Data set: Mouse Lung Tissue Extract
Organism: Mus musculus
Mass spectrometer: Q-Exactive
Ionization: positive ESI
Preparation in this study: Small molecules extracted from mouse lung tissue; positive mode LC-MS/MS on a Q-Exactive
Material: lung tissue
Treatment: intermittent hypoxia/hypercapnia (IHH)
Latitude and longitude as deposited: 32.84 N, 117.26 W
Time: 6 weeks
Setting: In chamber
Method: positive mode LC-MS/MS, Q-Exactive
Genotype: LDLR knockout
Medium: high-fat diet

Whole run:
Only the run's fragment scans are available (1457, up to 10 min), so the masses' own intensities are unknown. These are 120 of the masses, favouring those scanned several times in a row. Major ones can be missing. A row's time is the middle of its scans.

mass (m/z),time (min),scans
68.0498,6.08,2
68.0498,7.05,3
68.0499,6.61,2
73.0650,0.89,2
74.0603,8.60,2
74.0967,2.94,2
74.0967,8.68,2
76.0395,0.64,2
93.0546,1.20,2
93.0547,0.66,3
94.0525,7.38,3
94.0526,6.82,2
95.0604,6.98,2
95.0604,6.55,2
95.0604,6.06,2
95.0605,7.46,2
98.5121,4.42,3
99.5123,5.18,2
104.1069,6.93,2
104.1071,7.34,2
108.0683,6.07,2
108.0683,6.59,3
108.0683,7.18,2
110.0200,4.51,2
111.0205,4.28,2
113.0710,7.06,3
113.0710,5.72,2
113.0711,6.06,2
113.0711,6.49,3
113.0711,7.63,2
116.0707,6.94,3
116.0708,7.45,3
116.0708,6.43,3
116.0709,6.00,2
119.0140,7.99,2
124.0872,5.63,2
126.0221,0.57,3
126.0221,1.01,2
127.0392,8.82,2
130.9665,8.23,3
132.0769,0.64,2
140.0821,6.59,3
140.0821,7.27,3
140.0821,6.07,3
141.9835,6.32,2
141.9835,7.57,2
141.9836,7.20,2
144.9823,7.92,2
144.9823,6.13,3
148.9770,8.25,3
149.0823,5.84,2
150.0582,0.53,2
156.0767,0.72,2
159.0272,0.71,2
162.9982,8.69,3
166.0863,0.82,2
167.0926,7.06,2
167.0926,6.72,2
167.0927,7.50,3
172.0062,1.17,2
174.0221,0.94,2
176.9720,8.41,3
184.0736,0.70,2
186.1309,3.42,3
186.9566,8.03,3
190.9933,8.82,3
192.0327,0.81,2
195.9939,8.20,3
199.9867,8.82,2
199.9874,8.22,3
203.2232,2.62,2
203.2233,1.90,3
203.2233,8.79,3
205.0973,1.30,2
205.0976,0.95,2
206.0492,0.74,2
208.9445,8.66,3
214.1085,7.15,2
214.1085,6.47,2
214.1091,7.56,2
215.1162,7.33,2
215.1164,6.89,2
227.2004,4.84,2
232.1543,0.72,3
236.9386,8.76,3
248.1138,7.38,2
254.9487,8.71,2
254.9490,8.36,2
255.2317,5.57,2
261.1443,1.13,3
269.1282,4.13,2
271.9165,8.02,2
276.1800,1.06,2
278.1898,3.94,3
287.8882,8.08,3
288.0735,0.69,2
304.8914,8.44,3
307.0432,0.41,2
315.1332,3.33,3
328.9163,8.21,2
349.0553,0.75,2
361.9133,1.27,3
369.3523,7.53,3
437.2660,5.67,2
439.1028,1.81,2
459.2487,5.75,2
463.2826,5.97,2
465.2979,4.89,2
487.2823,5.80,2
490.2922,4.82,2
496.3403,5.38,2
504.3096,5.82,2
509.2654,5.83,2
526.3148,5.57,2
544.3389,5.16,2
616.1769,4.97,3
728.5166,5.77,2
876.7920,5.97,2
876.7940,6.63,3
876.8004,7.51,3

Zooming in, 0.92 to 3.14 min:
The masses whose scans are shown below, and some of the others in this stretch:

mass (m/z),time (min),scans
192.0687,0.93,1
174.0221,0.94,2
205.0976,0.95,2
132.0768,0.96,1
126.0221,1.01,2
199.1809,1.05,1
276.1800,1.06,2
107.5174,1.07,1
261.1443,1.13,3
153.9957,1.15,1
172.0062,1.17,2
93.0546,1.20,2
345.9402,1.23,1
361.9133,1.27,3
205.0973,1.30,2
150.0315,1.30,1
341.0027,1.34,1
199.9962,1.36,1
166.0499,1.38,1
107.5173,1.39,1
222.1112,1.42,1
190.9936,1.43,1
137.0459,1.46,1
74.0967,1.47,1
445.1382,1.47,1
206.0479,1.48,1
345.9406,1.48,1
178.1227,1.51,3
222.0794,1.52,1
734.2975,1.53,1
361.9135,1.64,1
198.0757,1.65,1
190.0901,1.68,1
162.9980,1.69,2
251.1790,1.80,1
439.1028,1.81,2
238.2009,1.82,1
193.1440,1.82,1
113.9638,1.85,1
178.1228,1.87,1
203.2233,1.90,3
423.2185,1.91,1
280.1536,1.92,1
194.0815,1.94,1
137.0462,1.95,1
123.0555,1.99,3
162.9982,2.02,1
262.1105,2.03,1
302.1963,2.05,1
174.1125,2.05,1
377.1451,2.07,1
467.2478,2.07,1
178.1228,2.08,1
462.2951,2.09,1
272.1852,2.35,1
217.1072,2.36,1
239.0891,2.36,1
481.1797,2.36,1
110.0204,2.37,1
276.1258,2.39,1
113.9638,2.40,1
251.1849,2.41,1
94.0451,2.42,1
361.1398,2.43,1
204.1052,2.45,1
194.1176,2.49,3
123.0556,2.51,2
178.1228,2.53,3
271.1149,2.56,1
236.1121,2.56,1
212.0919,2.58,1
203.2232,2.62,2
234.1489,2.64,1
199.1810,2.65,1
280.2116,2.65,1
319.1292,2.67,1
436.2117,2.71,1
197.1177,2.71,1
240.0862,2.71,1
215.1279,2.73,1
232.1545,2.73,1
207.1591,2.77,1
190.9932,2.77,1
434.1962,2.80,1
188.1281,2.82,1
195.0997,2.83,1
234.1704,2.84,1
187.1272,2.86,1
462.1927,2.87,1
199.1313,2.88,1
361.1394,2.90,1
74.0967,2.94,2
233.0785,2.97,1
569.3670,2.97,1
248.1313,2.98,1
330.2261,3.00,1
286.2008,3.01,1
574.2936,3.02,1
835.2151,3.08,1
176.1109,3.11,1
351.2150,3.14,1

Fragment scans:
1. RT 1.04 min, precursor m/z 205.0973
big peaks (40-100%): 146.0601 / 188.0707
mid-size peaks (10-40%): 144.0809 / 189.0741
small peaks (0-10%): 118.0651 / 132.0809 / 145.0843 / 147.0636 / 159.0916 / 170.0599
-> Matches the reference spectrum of Tryptophan. Formula C11H12N2O2, ion [M+H]+, structure NC(Cc1c[nH]c2ccccc12)C(=O)O. The isomer O=C(O)CNCc1c[nH]c2ccccc12 fits about as well.
Peak formulas, by exact mass: 118.0651 C8H8N+ loss of C3H5NO2; 132.0809 C9H10N+ loss of C2H3NO2; 144.0809 C10H10N+ loss of CH3NO2; 146.0601 C9H8NO+ loss of C2H5NO; 159.0916 C10H11N2+ loss of CH2O2; 170.0599 C11H8NO+ loss of H2O + NH3; 188.0707 C11H10NO2+ loss of NH3

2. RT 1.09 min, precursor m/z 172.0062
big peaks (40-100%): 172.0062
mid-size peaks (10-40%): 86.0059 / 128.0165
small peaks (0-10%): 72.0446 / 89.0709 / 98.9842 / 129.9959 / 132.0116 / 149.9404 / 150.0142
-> C6H6NO3S+; most likely C6H5NO3S as [M+H]+. No structure assigned.
Chance of each structure for C6H5NO3S [M+H]+: 2-acetyl-1,3-thiazole-5-carboxylic acid, CC(=O)c1ncc(C(=O)O)s1, p=0.30; none of these, p=0.70
Peak formulas, by exact mass: 72.0446 C3H6NO+ loss of C3O2S; 86.0059 C3H4NS+ loss of C3H2O3; 128.0165 C5H6NOS+ loss of CO2; 129.9959 C4H4NO2S+ loss of C2H2O; 172.0062 C6H6NO3S+ precursor

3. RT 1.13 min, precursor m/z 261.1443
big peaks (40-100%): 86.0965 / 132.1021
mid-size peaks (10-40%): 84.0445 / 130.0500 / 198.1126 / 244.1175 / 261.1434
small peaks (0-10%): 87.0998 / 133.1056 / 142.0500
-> Putatively gamma-Glutamylleucine (C11H20N2O5, [M+H]+): CC(C)CC(NC(=O)CCC(N)C(=O)O)C(=O)O Isomers are not excluded.
Peak formulas, by exact mass: 84.0445 C4H6NO+; 86.0965 C5H12N+; 130.0500 C5H8NO3+; 132.1021 C6H14NO2+; 142.0500 C6H8NO3+; 198.1126 C10H16NO3+ loss of CH5NO2; 244.1175 C11H18NO5+ loss of NH3; 261.1434 C11H21N2O5+ precursor

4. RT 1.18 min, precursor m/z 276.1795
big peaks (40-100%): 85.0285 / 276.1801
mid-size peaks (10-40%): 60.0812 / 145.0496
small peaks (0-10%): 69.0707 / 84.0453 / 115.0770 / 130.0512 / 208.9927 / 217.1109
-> CAR 6:0;O, C13H25NO5, [M+H]+; acylcarnitine by its class-specific fragments. The places of the oxygens and of any double bond are not determined.
Peak formulas, by exact mass: 60.0812 C3H10N+; 69.0707 C5H9+; 84.0453 C4H6NO+; 85.0285 C4H5O2+; 145.0496 C6H9O4+; 276.1801 C13H26NO5+ precursor

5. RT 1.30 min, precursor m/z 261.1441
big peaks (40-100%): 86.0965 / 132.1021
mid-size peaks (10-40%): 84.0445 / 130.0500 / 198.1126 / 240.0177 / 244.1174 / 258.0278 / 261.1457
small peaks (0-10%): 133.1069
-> gamma-Glutamylleucine, C11H20N2O5, [M+H]+, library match (level 2). SMILES OC(=O)C(N)CCC(=O)NC(CC(C)C)C(=O)O A positional isomer or stereoisomer could give the same spectrum.
Peak formulas, by exact mass: 84.0445 C4H6NO+; 86.0965 C5H12N+; 130.0500 C5H8NO3+; 132.1021 C6H14NO2+; 198.1126 C10H16NO3+ loss of CH5NO2; 244.1174 C11H18NO5+ loss of NH3; 261.1457 C11H21N2O5+ precursor

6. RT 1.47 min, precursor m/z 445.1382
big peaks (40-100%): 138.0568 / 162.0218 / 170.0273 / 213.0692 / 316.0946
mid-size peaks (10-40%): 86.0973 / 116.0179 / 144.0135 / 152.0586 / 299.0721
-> Best ion formula, uncertain: C17H25N4O8S+.
Peak formulas, by exact mass: 86.0973 C5H12N+; 152.0586 C7H8N2O2+•; 162.0218 C5H8NO3S+; 170.0273 C7H8NO2S+

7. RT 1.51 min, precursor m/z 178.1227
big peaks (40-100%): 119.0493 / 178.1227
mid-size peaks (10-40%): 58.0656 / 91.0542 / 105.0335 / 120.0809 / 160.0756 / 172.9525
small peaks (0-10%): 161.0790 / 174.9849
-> The ion is C11H16NO+.
Chance of each structure for C11H16NO [M]+: (2-formylphenyl)methyl-trimethylazanium, C[N+](C)(C)Cc1ccccc1C=O, p=0.28; (3-formylphenyl)methyl-trimethylazanium, C[N+](C)(C)Cc1cccc(C=O)c1, p=0.22; trimethyl(phenacyl)azanium, C[N+](C)(C)CC(=O)c1ccccc1, p=0.10; none of these, p=0.40
Peak formulas, by exact mass: 58.0656 C3H8N+; 91.0542 C7H7+ loss of C4H9NO; 105.0335 C7H5O+ loss of C4H11N; 119.0493 C8H7O+ loss of C3H9N; 120.0809 C8H10N+ loss of C3H6O; 178.1227 C11H16NO+ precursor

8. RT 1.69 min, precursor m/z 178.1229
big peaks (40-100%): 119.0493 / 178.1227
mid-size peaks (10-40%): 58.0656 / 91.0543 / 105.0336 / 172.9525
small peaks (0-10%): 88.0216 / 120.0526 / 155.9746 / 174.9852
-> The ion is C11H16NO+.
Chance of each structure for C11H16NO [M]+: (2-formylphenyl)methyl-trimethylazanium, C[N+](C)(C)Cc1ccccc1C=O, p=0.28; (3-formylphenyl)methyl-trimethylazanium, C[N+](C)(C)Cc1cccc(C=O)c1, p=0.22; trimethyl(phenacyl)azanium, C[N+](C)(C)CC(=O)c1ccccc1, p=0.10; none of these, p=0.40
Peak formulas, by exact mass: 58.0656 C3H8N+; 91.0543 C7H7+ loss of C4H9NO; 105.0336 C7H5O+ loss of C4H11N; 119.0493 C8H7O+ loss of C3H9N; 178.1227 C11H16NO+ precursor

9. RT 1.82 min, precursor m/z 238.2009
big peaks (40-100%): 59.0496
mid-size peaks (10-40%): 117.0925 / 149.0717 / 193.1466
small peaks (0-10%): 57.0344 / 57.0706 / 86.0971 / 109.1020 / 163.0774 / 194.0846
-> Formula: undetermined. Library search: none.

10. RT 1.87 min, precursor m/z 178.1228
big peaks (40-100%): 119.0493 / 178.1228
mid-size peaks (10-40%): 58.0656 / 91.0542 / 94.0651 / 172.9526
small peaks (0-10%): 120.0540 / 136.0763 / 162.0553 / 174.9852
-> C11H16NO+; most likely C11H15NO as [M+H]+. No structure assigned.
Chance of each structure for C11H15NO [M+H]+: N-(4-propan-2-ylphenyl)acetamide, CC(=O)Nc1ccc(C(C)C)cc1, p=0.09; 3-methyl-N-phenylbutanamide, CC(C)CC(=O)Nc1ccccc1, p=0.07; 4-methyl-N-propan-2-ylbenzamide, Cc1ccc(C(=O)NC(C)C)cc1, p=0.04; none of these, p=0.80
Peak formulas, by exact mass: 58.0656 C3H8N+; 91.0542 C7H7+ loss of C4H9NO; 94.0651 C6H8N+ loss of C5H8O; 119.0493 C8H7O+ loss of C3H9N; 136.0763 C8H10NO+ loss of C3H6; 178.1228 C11H16NO+ precursor

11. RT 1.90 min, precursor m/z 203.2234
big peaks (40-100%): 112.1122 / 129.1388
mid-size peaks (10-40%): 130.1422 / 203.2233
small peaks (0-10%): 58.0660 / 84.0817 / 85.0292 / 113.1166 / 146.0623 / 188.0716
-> Level 2: Spermine | C10H26N4 | [M+H]+ | N(CCCN)CCCCNCCCN.
Peak formulas, by exact mass: 58.0660 C3H8N+; 84.0817 C5H10N+; 129.1388 C7H17N2+ loss of C3H10N2; 203.2233 C10H27N4+ precursor

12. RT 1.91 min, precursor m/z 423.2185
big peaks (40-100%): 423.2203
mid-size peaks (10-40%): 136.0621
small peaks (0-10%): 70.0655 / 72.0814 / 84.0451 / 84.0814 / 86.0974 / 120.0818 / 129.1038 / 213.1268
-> Small ions: 120.0818 C8H10N+, 86.0974 C5H12N+, 84.0814 C5H10N+, 84.0451 C4H6NO+, 72.0814 C4H10N+, 70.0655 C4H8N+. Possible markers: 120.0818 (phenylalanine immonium), 86.0974 (leucine or isoleucine immonium), 84.0814 (lysine or pipecolate immonium). Ranked ion formulas (unconfirmed): C26H32ClN2O+, score 0.13. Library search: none.

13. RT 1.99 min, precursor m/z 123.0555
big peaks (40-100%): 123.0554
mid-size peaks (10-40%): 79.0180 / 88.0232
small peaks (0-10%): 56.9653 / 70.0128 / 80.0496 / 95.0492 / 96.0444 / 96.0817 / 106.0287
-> C6H7N2O+; most likely C6H6N2O as [M+H]+. No structure assigned. Likely class: Pyridines and derivatives.
Chance of each structure for C6H6N2O [M+H]+: Nicotinamide, NC(=O)c1cccnc1, p=0.41; none of these, p=0.59
Peak formulas, by exact mass: 79.0180 C5H3O+ loss of CH4N2; 80.0496 C5H6N+ loss of HNCO; 96.0444 C5H6NO+ loss of HCN; 106.0287 C6H4NO+ loss of NH3; 123.0554 C6H7N2O+ precursor

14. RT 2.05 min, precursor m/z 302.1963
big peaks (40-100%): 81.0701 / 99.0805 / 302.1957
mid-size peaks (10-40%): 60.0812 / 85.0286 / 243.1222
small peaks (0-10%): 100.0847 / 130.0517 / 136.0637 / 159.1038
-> C15H28NO5+; most likely C15H27NO5 as [M+H]+. No structure assigned.
Chance of each structure for C15H27NO5 [M+H]+: CC1CCCC(CC(=O)OC(CC(=O)[O-])C[N+](C)(C)C)O1 (in silico), p=0.12; CCC1CCC(CC(=O)OC(CC(=O)[O-])C[N+](C)(C)C)O1 (in silico), p=0.03; none of these, p=0.85
Peak formulas, by exact mass: 60.0812 C3H10N+; 81.0701 C6H9+; 85.0286 C4H5O2+; 99.0805 C6H11O+; 243.1222 C12H19O5+ loss of C3H9N; 302.1957 C15H28NO5+ precursor

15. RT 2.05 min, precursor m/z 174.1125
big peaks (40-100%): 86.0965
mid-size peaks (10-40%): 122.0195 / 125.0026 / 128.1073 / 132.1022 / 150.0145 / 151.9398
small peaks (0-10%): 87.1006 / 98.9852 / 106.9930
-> C8H16NO3+; most likely C8H15NO3 as [M+H]+. No structure assigned.
Chance of each structure for C8H15NO3 [M+H]+: N-acetyl-l-leucine, CC(=O)NC(CC(C)C)C(=O)O, p=0.18; N-Acetyl-allo-isoleucine, CCC(C)C(NC(C)=O)C(=O)O, p=0.12; N-acetyl-d-norleucine, CCCCC(NC(C)=O)C(=O)O, p=0.10; none of these, p=0.60
Peak formulas, by exact mass: 86.0965 C5H12N+ loss of C3H4O3; 128.1073 C7H14NO+ loss of CH2O2; 132.1022 C6H14NO2+ loss of C2H2O

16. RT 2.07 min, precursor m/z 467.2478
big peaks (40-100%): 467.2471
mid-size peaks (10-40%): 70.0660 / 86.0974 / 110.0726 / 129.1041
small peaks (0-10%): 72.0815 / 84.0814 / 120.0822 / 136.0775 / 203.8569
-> Small ions: 86.0974 C5H12N+, 84.0814 C5H10N+, 72.0815 C4H10N+, 70.0660 C4H8N+. Possible markers: 86.0974 (leucine or isoleucine immonium), 84.0814 (lysine or pipecolate immonium), 70.0660 (proline immonium). Formula: undetermined. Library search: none.

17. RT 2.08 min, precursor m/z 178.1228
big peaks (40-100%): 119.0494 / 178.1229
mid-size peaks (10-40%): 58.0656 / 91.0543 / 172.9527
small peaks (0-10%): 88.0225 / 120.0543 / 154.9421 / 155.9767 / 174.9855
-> The ion is C11H16NO+.
Chance of each structure for C11H16NO [M]+: (2-formylphenyl)methyl-trimethylazanium, C[N+](C)(C)Cc1ccccc1C=O, p=0.28; (3-formylphenyl)methyl-trimethylazanium, C[N+](C)(C)Cc1cccc(C=O)c1, p=0.22; trimethyl(phenacyl)azanium, C[N+](C)(C)CC(=O)c1ccccc1, p=0.10; none of these, p=0.40
Peak formulas, by exact mass: 58.0656 C3H8N+; 91.0543 C7H7+ loss of C4H9NO; 119.0494 C8H7O+ loss of C3H9N; 178.1229 C11H16NO+ precursor

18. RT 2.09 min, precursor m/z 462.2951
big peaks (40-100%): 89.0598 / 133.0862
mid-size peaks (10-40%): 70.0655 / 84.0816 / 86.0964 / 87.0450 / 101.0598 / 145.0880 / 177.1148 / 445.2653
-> The ion is C19H44NO11+. Likely class: Glycerolipids.
Peak formulas, by exact mass: 87.0450 C4H7O2+; 89.0598 C4H9O2+; 101.0598 C5H9O2+; 133.0862 C6H13O3+; 177.1148 C11H15NO+•; 445.2653 C19H41O11+ loss of NH3

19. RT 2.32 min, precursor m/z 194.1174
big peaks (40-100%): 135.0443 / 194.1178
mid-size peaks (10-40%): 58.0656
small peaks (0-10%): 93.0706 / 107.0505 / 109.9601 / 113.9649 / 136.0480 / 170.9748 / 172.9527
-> The ion is C11H16NO2+.
Chance of each structure for C11H16NO2 [M]+: (4-carboxyphenyl)methyl-trimethylazanium, C[N+](C)(C)Cc1ccc(C(=O)O)cc1, p=0.15; C[N+](C)(C)CC(=O)c1ccc(O)cc1 (in silico), p=0.07; none of these, p=0.78
Peak formulas, by exact mass: 58.0656 C3H8N+; 93.0706 C7H9+; 107.0505 C7H7O+ loss of C4H9NO; 135.0443 C8H7O2+ loss of C3H9N; 194.1178 C11H16NO2+ precursor

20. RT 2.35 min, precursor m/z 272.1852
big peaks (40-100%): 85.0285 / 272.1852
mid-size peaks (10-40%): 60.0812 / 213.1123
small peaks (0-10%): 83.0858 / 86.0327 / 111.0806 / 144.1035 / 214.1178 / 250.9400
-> [M+H]+ of CAR 7:1, C14H25NO4 (rule-based lipid annotation).
Peak formulas, by exact mass: 60.0812 C3H10N+; 83.0858 C6H11+; 85.0285 C4H5O2+; 111.0806 C7H11O+; 213.1123 C11H17O4+ loss of C3H9N; 272.1852 C14H26NO4+ precursor

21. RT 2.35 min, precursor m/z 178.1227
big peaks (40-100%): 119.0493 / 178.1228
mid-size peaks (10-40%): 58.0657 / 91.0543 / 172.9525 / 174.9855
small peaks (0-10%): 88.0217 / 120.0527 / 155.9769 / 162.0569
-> The ion is C11H16NO+. Likely class: Benzene and substituted derivatives.
Chance of each structure for C11H16NO [M]+: (2-formylphenyl)methyl-trimethylazanium, C[N+](C)(C)Cc1ccccc1C=O, p=0.28; (3-formylphenyl)methyl-trimethylazanium, C[N+](C)(C)Cc1cccc(C=O)c1, p=0.22; trimethyl(phenacyl)azanium, C[N+](C)(C)CC(=O)c1ccccc1, p=0.10; none of these, p=0.40
Peak formulas, by exact mass: 58.0657 C3H8N+; 91.0543 C7H7+ loss of C4H9NO; 119.0493 C8H7O+ loss of C3H9N; 178.1228 C11H16NO+ precursor

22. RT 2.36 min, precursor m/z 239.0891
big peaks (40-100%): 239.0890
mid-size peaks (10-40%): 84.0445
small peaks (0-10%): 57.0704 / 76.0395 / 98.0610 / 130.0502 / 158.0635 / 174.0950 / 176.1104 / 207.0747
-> The ion is C10H16NaO5+. This ion alone may not settle the call.

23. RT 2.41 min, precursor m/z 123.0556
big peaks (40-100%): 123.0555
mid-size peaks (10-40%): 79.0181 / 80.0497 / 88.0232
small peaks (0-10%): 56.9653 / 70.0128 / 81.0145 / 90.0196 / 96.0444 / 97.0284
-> C6H7N2O+; most likely C6H6N2O as [M+H]+. No structure assigned. Likely class: Pyridines and derivatives.
Chance of each structure for C6H6N2O [M+H]+: Nicotinamide, NC(=O)c1cccnc1, p=0.42; none of these, p=0.58
Peak formulas, by exact mass: 79.0181 C5H3O+ loss of CH4N2; 80.0497 C5H6N+ loss of HNCO; 96.0444 C5H6NO+ loss of HCN; 123.0555 C6H7N2O+ precursor

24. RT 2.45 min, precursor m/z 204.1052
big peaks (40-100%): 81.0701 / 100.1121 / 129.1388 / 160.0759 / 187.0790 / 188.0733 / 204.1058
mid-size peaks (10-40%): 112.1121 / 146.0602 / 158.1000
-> C9H18NO2S+; most likely C9H17NO2S as [M+H]+. No structure assigned.
Chance of each structure for C9H17NO2S [M+H]+: 2-pentyl-1,3-thiazolidine-4-carboxylic acid, CCCCCC1NC(C(=O)O)CS1, p=0.47; 2-pentan-2-yl-1,3-thiazolidine-4-carboxylic acid, CCCC(C)C1NC(C(=O)O)CS1, p=0.09; none of these, p=0.44
Peak formulas, by exact mass: 81.0701 C6H9+; 100.1121 C6H14N+; 112.1121 C7H14N+ loss of C2H4O2S; 158.1000 C8H16NS+ loss of CH2O2; 187.0790 C9H15O2S+ loss of NH3; 188.0733 C8H14NO2S+ loss of CH4; 204.1058 C9H18NO2S+ precursor

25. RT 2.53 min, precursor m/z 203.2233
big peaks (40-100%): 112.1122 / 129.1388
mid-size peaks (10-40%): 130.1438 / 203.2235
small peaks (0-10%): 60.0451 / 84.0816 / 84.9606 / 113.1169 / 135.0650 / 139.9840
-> C10H26N4, seen as [M+H]+. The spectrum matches Spermine, NCCCNCCCCNCCCN (MSI level 2). No standard was run, so an isomer is possible.
Peak formulas, by exact mass: 84.0816 C5H10N+; 129.1388 C7H17N2+ loss of C3H10N2; 203.2235 C10H27N4+ precursor

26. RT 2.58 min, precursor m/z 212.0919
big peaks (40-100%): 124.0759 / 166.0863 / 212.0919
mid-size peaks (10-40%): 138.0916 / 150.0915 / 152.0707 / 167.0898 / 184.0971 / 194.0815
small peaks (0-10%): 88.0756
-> C10H14NO4+; most likely C10H13NO4 as [M+H]+. No structure assigned.
Peak formulas, by exact mass: 88.0756 C4H10NO+; 124.0759 C7H10NO+ loss of C3H4O3; 138.0916 C8H12NO+ loss of C2H2O3; 150.0915 C9H12NO+ loss of CH2O3; 152.0707 C8H10NO2+ loss of C2H4O2; 166.0863 C9H12NO2+ loss of CH2O2; 184.0971 C9H14NO3+ loss of CO; 194.0815 C10H12NO3+ loss of H2O; 212.0919 C10H14NO4+ precursor

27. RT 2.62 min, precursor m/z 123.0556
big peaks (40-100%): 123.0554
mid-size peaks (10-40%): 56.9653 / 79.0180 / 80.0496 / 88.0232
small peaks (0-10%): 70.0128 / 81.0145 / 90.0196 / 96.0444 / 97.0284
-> C6H7N2O+; most likely C6H6N2O as [M+H]+. No structure assigned.
Chance of each structure for C6H6N2O [M+H]+: Nicotinamide, NC(=O)c1cccnc1, p=0.42; none of these, p=0.58
Peak formulas, by exact mass: 79.0180 C5H3O+ loss of CH4N2; 80.0496 C5H6N+ loss of HNCO; 96.0444 C5H6NO+ loss of HCN; 123.0554 C6H7N2O+ precursor

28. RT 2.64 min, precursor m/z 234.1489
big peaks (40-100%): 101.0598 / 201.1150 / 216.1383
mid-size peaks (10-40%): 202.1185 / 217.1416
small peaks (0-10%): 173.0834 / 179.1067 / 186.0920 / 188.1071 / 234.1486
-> The ion is C14H20NO2+.
Peak formulas, by exact mass: 101.0598 C5H9O2+; 188.1071 C12H14NO+ loss of C2H6O; 201.1150 C13H15NO+•; 216.1383 C14H18NO+ loss of H2O; 234.1486 C14H20NO2+ precursor

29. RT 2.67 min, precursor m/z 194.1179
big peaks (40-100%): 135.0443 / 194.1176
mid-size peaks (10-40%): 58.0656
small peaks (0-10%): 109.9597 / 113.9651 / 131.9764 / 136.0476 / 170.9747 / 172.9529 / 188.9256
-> The ion is C11H16NO2+.
Chance of each structure for C11H16NO2 [M]+: (4-carboxyphenyl)methyl-trimethylazanium, C[N+](C)(C)Cc1ccc(C(=O)O)cc1, p=0.15; C[N+](C)(C)CC(=O)c1ccc(O)cc1 (in silico), p=0.07; none of these, p=0.78
Peak formulas, by exact mass: 58.0656 C3H8N+; 135.0443 C8H7O2+ loss of C3H9N; 194.1176 C11H16NO2+ precursor

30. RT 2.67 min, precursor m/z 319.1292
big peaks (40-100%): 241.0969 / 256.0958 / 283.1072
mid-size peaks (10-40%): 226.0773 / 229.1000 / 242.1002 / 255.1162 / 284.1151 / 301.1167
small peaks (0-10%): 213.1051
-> C16H19N2O5+; most likely C16H18N2O5 as [M+H]+. No structure assigned.
Chance of each structure for C16H18N2O5 [M+H]+: C=CC1=C(C)C(=O)NC1(O)C=C1NC(=O)C(CCC(=O)O)=C1C, p=0.19; C=CC1=C(C)C(=O)NC1=CC1(O)NC(=O)C(CCC(=O)O)=C1C, p=0.08; C=CC1=C(C)C(O)(C=C2NC(=O)C(CCC(=O)O)=C2C)NC1=O, p=0.06; none of these, p=0.67
Peak formulas, by exact mass: 241.0969 C14H13N2O2+ loss of C2H6O3; 256.0958 C15H14NO3+ loss of CH5NO2; 283.1072 C16H15N2O3+ loss of 2 H2O; 284.1151 C16H16N2O3+•; 301.1167 C16H17N2O4+ loss of H2O

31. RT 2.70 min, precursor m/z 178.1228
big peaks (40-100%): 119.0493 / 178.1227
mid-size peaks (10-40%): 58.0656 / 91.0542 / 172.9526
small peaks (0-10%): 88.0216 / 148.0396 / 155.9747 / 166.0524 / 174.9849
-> The ion is C11H16NO+.
Chance of each structure for C11H16NO [M]+: (3-formylphenyl)methyl-trimethylazanium, C[N+](C)(C)Cc1cccc(C=O)c1, p=0.27; (2-formylphenyl)methyl-trimethylazanium, C[N+](C)(C)Cc1ccccc1C=O, p=0.27; trimethyl(phenacyl)azanium, C[N+](C)(C)CC(=O)c1ccccc1, p=0.16; (4-formylphenyl)methyl-trimethylazanium, C[N+](C)(C)Cc1ccc(C=O)cc1, p=0.04; none of these, p=0.26
Peak formulas, by exact mass: 58.0656 C3H8N+; 91.0542 C7H7+ loss of C4H9NO; 119.0493 C8H7O+ loss of C3H9N; 178.1227 C11H16NO+ precursor

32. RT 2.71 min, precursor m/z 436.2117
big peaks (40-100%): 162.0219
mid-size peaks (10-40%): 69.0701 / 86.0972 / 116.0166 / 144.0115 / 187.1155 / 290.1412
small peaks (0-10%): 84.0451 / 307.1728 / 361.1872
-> C18H34N3O7S+; most likely C18H33N3O7S as [M+H]+. No structure assigned.
Chance of each structure for C18H33N3O7S [M+H]+: NC(CCC(=O)NC(CSCCCCCCCCO)C(=O)NCC(=O)O)C(=O)O (in silico), p=0.09; CCCCCC(CCO)SCC(NC(=O)CCC(N)C(=O)O)C(=O)NCC(=O)O (in silico), p=0.06; none of these, p=0.85
Peak formulas, by exact mass: 69.0701 C5H9+; 84.0451 C4H6NO+; 86.0972 C5H12N+; 116.0166 C4H6NOS+; 144.0115 C5H6NO2S+; 162.0219 C5H8NO3S+; 187.1155 C10H19OS+; 290.1412 C13H24NO4S+

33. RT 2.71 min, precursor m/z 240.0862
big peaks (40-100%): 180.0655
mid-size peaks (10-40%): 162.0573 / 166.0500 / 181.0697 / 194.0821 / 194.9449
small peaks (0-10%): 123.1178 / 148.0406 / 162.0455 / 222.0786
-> The ion is C11H14NO5+.
Peak formulas, by exact mass: 166.0500 C8H8NO3+ loss of C3H6O2; 180.0655 C9H10NO3+ loss of C2H4O2; 194.0821 C10H12NO3+ loss of CH2O2

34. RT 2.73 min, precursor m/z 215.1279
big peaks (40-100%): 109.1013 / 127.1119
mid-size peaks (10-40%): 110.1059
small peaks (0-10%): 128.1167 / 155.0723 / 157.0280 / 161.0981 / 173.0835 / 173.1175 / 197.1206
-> The ion is C11H19O4+. This ion alone may not settle the call.
Peak formulas, by exact mass: 109.1013 C8H13+; 127.1119 C8H15O+ loss of C3H4O3; 173.1175 C9H17O3+ loss of C2H2O

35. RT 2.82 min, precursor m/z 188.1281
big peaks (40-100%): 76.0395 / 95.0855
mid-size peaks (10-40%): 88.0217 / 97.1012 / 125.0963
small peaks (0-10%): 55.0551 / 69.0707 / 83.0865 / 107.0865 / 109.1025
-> C9H18NO3+; most likely C9H17NO3 as [M+H]+. No structure assigned.
Chance of each structure for C9H17NO3 [M+H]+: N-Heptanoylglycine, CCCCCCC(=O)NCC(=O)O, p=0.45; 4-methylhexanoylglycine, CCC(C)CCC(=O)NCC(=O)O, p=0.14; CC(C)CCCC(=O)NCC(=O)O (in silico), p=0.04; none of these, p=0.37
Peak formulas, by exact mass: 55.0551 C4H7+; 69.0707 C5H9+; 76.0395 C2H6NO2+; 83.0865 C6H11+; 95.0855 C7H11+ loss of C2H7NO3; 97.1012 C7H13+ loss of C2H5NO3; 107.0865 C8H11+; 109.1025 C8H13+ loss of CH5NO3; 125.0963 C8H13O+ loss of CH5NO2

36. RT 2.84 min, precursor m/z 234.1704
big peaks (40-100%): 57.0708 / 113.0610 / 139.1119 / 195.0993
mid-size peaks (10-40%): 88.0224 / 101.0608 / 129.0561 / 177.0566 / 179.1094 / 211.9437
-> Best ion formula, uncertain: C11H24NO4+. This ion alone may not settle the call.

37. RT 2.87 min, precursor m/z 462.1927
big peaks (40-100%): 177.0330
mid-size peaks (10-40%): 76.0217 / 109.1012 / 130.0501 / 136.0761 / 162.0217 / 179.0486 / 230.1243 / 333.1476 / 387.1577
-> C19H32N3O8S+; most likely C19H31N3O8S as [M+H]+. No structure assigned.
Peak formulas, by exact mass: 76.0217 C2H6NS+; 109.1012 C8H13+; 130.0501 C5H8NO3+; 136.0761 C8H10NO+; 162.0217 C5H8NO3S+; 333.1476 C14H25N2O5S+; 387.1577 C17H27N2O6S+ loss of C2H5NO2

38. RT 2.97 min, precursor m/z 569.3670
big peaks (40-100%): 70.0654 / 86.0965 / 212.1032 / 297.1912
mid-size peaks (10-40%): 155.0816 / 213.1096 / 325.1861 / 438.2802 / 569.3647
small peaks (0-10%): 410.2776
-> C27H49N6O7+; most likely C27H48N6O7 as [M+H]+. No structure assigned.
Peak formulas, by exact mass: 70.0654 C4H8N+; 86.0965 C5H12N+; 155.0816 C7H11N2O2+; 212.1032 C9H14N3O3+; 325.1861 C15H25N4O4+; 569.3647 C27H49N6O7+ precursor

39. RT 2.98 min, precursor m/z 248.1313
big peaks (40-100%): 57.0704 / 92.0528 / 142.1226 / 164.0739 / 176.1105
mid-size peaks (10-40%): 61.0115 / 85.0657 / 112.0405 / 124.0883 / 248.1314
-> Ranked ion formulas (unconfirmed): C11H22NO3S+, score 0.80. Top candidate: [M+H]+ of C11H21NO3S. If C11H22NO3S+: peaks explained: 176.1105 C8H18NOS+, 164.0739 C6H14NO2S+, 142.1226 C8H16NO+, 112.0405 C5H6NO2+, 92.0528 C3H10NS+, 85.0657 C5H9O+, 61.0115 C2H5S+, 57.0704 C4H9+. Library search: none.

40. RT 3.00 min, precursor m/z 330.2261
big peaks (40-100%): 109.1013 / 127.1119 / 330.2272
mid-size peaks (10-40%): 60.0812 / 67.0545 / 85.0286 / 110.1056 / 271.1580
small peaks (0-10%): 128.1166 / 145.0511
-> C17H32NO5+; most likely C17H31NO5 as [M+H]+. No structure assigned.
Peak formulas, by exact mass: 60.0812 C3H10N+; 67.0545 C5H7+; 85.0286 C4H5O2+; 109.1013 C8H13+; 127.1119 C8H15O+; 330.2272 C17H32NO5+ precursor

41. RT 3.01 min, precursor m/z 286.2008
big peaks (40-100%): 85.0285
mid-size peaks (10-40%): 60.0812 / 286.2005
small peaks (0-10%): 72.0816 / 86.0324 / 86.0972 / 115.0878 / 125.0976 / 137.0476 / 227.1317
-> The ion is C15H28NO4+.
Peak formulas, by exact mass: 60.0812 C3H10N+; 85.0285 C4H5O2+; 286.2005 C15H28NO4+ precursor

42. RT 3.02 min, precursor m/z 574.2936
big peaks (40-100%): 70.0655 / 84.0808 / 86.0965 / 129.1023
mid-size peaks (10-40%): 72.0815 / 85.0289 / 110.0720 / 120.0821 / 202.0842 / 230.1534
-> Small ions: 86.0965 C5H12N+, 85.0289 C4H5O2+, 84.0808 C5H10N+, 72.0815 C4H10N+, 70.0655 C4H8N+. Possible markers: 86.0965 (leucine or isoleucine immonium), 84.0808 (lysine or pipecolate immonium), 70.0655 (proline immonium). Formula: undetermined. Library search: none.

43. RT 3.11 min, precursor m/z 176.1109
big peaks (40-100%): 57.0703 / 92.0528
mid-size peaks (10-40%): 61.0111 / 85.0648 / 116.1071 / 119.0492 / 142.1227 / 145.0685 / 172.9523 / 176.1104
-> C8H18NOS+; most likely C8H17NOS as [M+H]+. No structure assigned.
Chance of each structure for C8H17NOS [M+H]+: N-methyl-N-(2-sulfanylethyl)pentanamide, CCCCC(=O)N(C)CCS, p=0.09; CCC(C)C(=O)N(C)CCS (in silico), p=0.05; none of these, p=0.86
Peak formulas, by exact mass: 57.0703 C4H9+; 61.0111 C2H5S+; 85.0648 C5H9O+ loss of C3H9NS; 92.0528 C3H10NS+ loss of C5H8O; 116.1071 C6H14NO+ loss of C2H4S; 142.1227 C8H16NO+ loss of H2S; 145.0685 C7H13OS+ loss of CH5N; 176.1104 C8H18NOS+ precursor

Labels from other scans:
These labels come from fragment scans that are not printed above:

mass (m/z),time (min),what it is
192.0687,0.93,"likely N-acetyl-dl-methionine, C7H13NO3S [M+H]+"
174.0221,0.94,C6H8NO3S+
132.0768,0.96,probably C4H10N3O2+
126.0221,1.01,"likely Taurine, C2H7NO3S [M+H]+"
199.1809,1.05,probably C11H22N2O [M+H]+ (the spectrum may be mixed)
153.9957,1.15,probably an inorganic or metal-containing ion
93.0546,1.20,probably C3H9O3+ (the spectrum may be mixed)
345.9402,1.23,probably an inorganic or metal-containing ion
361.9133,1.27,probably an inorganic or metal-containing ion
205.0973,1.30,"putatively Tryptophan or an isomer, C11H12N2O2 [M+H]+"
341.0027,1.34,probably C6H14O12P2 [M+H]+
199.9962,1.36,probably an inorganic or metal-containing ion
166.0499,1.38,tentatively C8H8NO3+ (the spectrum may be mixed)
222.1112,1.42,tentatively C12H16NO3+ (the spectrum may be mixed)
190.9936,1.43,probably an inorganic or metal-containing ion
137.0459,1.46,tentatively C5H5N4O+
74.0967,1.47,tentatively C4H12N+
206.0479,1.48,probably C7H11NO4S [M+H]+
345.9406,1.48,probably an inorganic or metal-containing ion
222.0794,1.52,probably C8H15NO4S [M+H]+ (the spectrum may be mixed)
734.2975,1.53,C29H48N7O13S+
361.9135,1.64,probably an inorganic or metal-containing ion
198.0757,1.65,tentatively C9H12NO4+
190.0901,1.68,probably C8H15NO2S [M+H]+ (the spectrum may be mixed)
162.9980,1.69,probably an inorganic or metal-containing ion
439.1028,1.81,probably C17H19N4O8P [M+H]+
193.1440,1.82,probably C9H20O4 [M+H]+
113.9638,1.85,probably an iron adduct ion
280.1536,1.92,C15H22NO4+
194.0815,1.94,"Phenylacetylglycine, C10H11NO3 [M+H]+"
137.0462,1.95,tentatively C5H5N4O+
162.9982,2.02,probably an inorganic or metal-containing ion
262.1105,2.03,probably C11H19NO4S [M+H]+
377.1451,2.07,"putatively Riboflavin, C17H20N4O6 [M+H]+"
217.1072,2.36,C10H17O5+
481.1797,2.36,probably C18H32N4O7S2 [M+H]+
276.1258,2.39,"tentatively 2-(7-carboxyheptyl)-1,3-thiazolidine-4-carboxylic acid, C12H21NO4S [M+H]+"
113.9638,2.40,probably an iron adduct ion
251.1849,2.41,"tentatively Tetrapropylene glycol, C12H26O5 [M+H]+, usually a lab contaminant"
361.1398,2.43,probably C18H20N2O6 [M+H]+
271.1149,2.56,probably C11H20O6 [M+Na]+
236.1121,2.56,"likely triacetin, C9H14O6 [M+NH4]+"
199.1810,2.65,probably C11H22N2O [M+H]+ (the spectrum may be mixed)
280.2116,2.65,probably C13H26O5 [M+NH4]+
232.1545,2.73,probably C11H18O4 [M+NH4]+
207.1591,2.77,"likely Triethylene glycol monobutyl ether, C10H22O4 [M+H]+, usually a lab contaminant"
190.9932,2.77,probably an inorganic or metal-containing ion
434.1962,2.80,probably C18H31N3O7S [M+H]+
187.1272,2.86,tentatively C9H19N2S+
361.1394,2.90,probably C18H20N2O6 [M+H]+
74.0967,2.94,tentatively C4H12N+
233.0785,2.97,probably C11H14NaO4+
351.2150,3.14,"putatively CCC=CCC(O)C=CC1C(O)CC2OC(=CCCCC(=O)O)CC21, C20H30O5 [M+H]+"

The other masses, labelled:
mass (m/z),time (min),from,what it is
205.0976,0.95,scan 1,"putatively Tryptophan or an isomer, C11H12N2O2 [M+H]+"
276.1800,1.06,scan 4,"CAR 6:0;O, C13H25NO5 [M+H]+"
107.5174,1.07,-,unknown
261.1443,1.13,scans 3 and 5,"putatively gamma-Glutamylleucine or an isomer, C11H20N2O5 [M+H]+"
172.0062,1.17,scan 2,probably C6H5NO3S [M+H]+
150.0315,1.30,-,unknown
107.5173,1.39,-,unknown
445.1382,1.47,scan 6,tentatively C17H25N4O8S+
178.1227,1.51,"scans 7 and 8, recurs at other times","C11H16NO+ (perhaps background, or a peak's tail)"
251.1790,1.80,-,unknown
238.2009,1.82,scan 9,unknown
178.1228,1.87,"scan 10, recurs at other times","probably C11H15NO [M+H]+ (perhaps background, or a peak's tail)"
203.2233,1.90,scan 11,"putatively Spermine, C10H26N4 [M+H]+"
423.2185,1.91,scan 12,unknown
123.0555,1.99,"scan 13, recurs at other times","probably C6H6N2O [M+H]+ (perhaps background, or a peak's tail)"
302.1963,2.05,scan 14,probably C15H27NO5 [M+H]+
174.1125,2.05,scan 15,probably C8H15NO3 [M+H]+
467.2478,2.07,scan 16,unknown
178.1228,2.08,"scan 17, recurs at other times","C11H16NO+ (perhaps background, or a peak's tail)"
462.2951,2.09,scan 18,C19H44NO11+
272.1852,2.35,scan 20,"CAR 7:1, C14H25NO4 [M+H]+"
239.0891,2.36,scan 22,probably C10H16NaO5+
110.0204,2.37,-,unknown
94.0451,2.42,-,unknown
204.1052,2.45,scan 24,probably C9H17NO2S [M+H]+
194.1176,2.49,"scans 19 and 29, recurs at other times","C11H16NO2+ (perhaps background, or a peak's tail)"
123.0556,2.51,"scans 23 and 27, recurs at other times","probably C6H6N2O [M+H]+ (perhaps background, or a peak's tail)"
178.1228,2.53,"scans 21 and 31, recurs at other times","C11H16NO+ (perhaps background, or a peak's tail)"
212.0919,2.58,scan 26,probably C10H13NO4 [M+H]+
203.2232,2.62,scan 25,"putatively Spermine, C10H26N4 [M+H]+"
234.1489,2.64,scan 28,C14H20NO2+
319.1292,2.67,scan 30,probably C16H18N2O5 [M+H]+
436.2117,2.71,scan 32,probably C18H33N3O7S [M+H]+
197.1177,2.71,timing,probably [M+H-H2O]+ of the molecule that gives 232.1545 (C11H18O4)
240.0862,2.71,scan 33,C11H14NO5+
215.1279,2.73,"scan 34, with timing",probably [M+H]+ of the molecule that gives 232.1545 (C11H18O4)
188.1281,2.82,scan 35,probably C9H17NO3 [M+H]+
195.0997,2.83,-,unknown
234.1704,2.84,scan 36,tentatively C11H24NO4+
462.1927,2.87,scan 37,probably C19H31N3O8S [M+H]+
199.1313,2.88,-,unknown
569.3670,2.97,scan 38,probably C27H48N6O7 [M+H]+
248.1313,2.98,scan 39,unknown
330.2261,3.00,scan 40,probably C17H31NO5 [M+H]+
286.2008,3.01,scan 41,C15H28NO4+
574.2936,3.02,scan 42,unknown
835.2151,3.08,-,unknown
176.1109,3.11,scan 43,probably C8H17NOS [M+H]+

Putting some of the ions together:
- At 2.73 min, 3 masses probably come from one molecule, C11H18O4: 232.1545 [M+NH4]+, 215.1279 [M+H]+ and 197.1177 [M+H-H2O]+.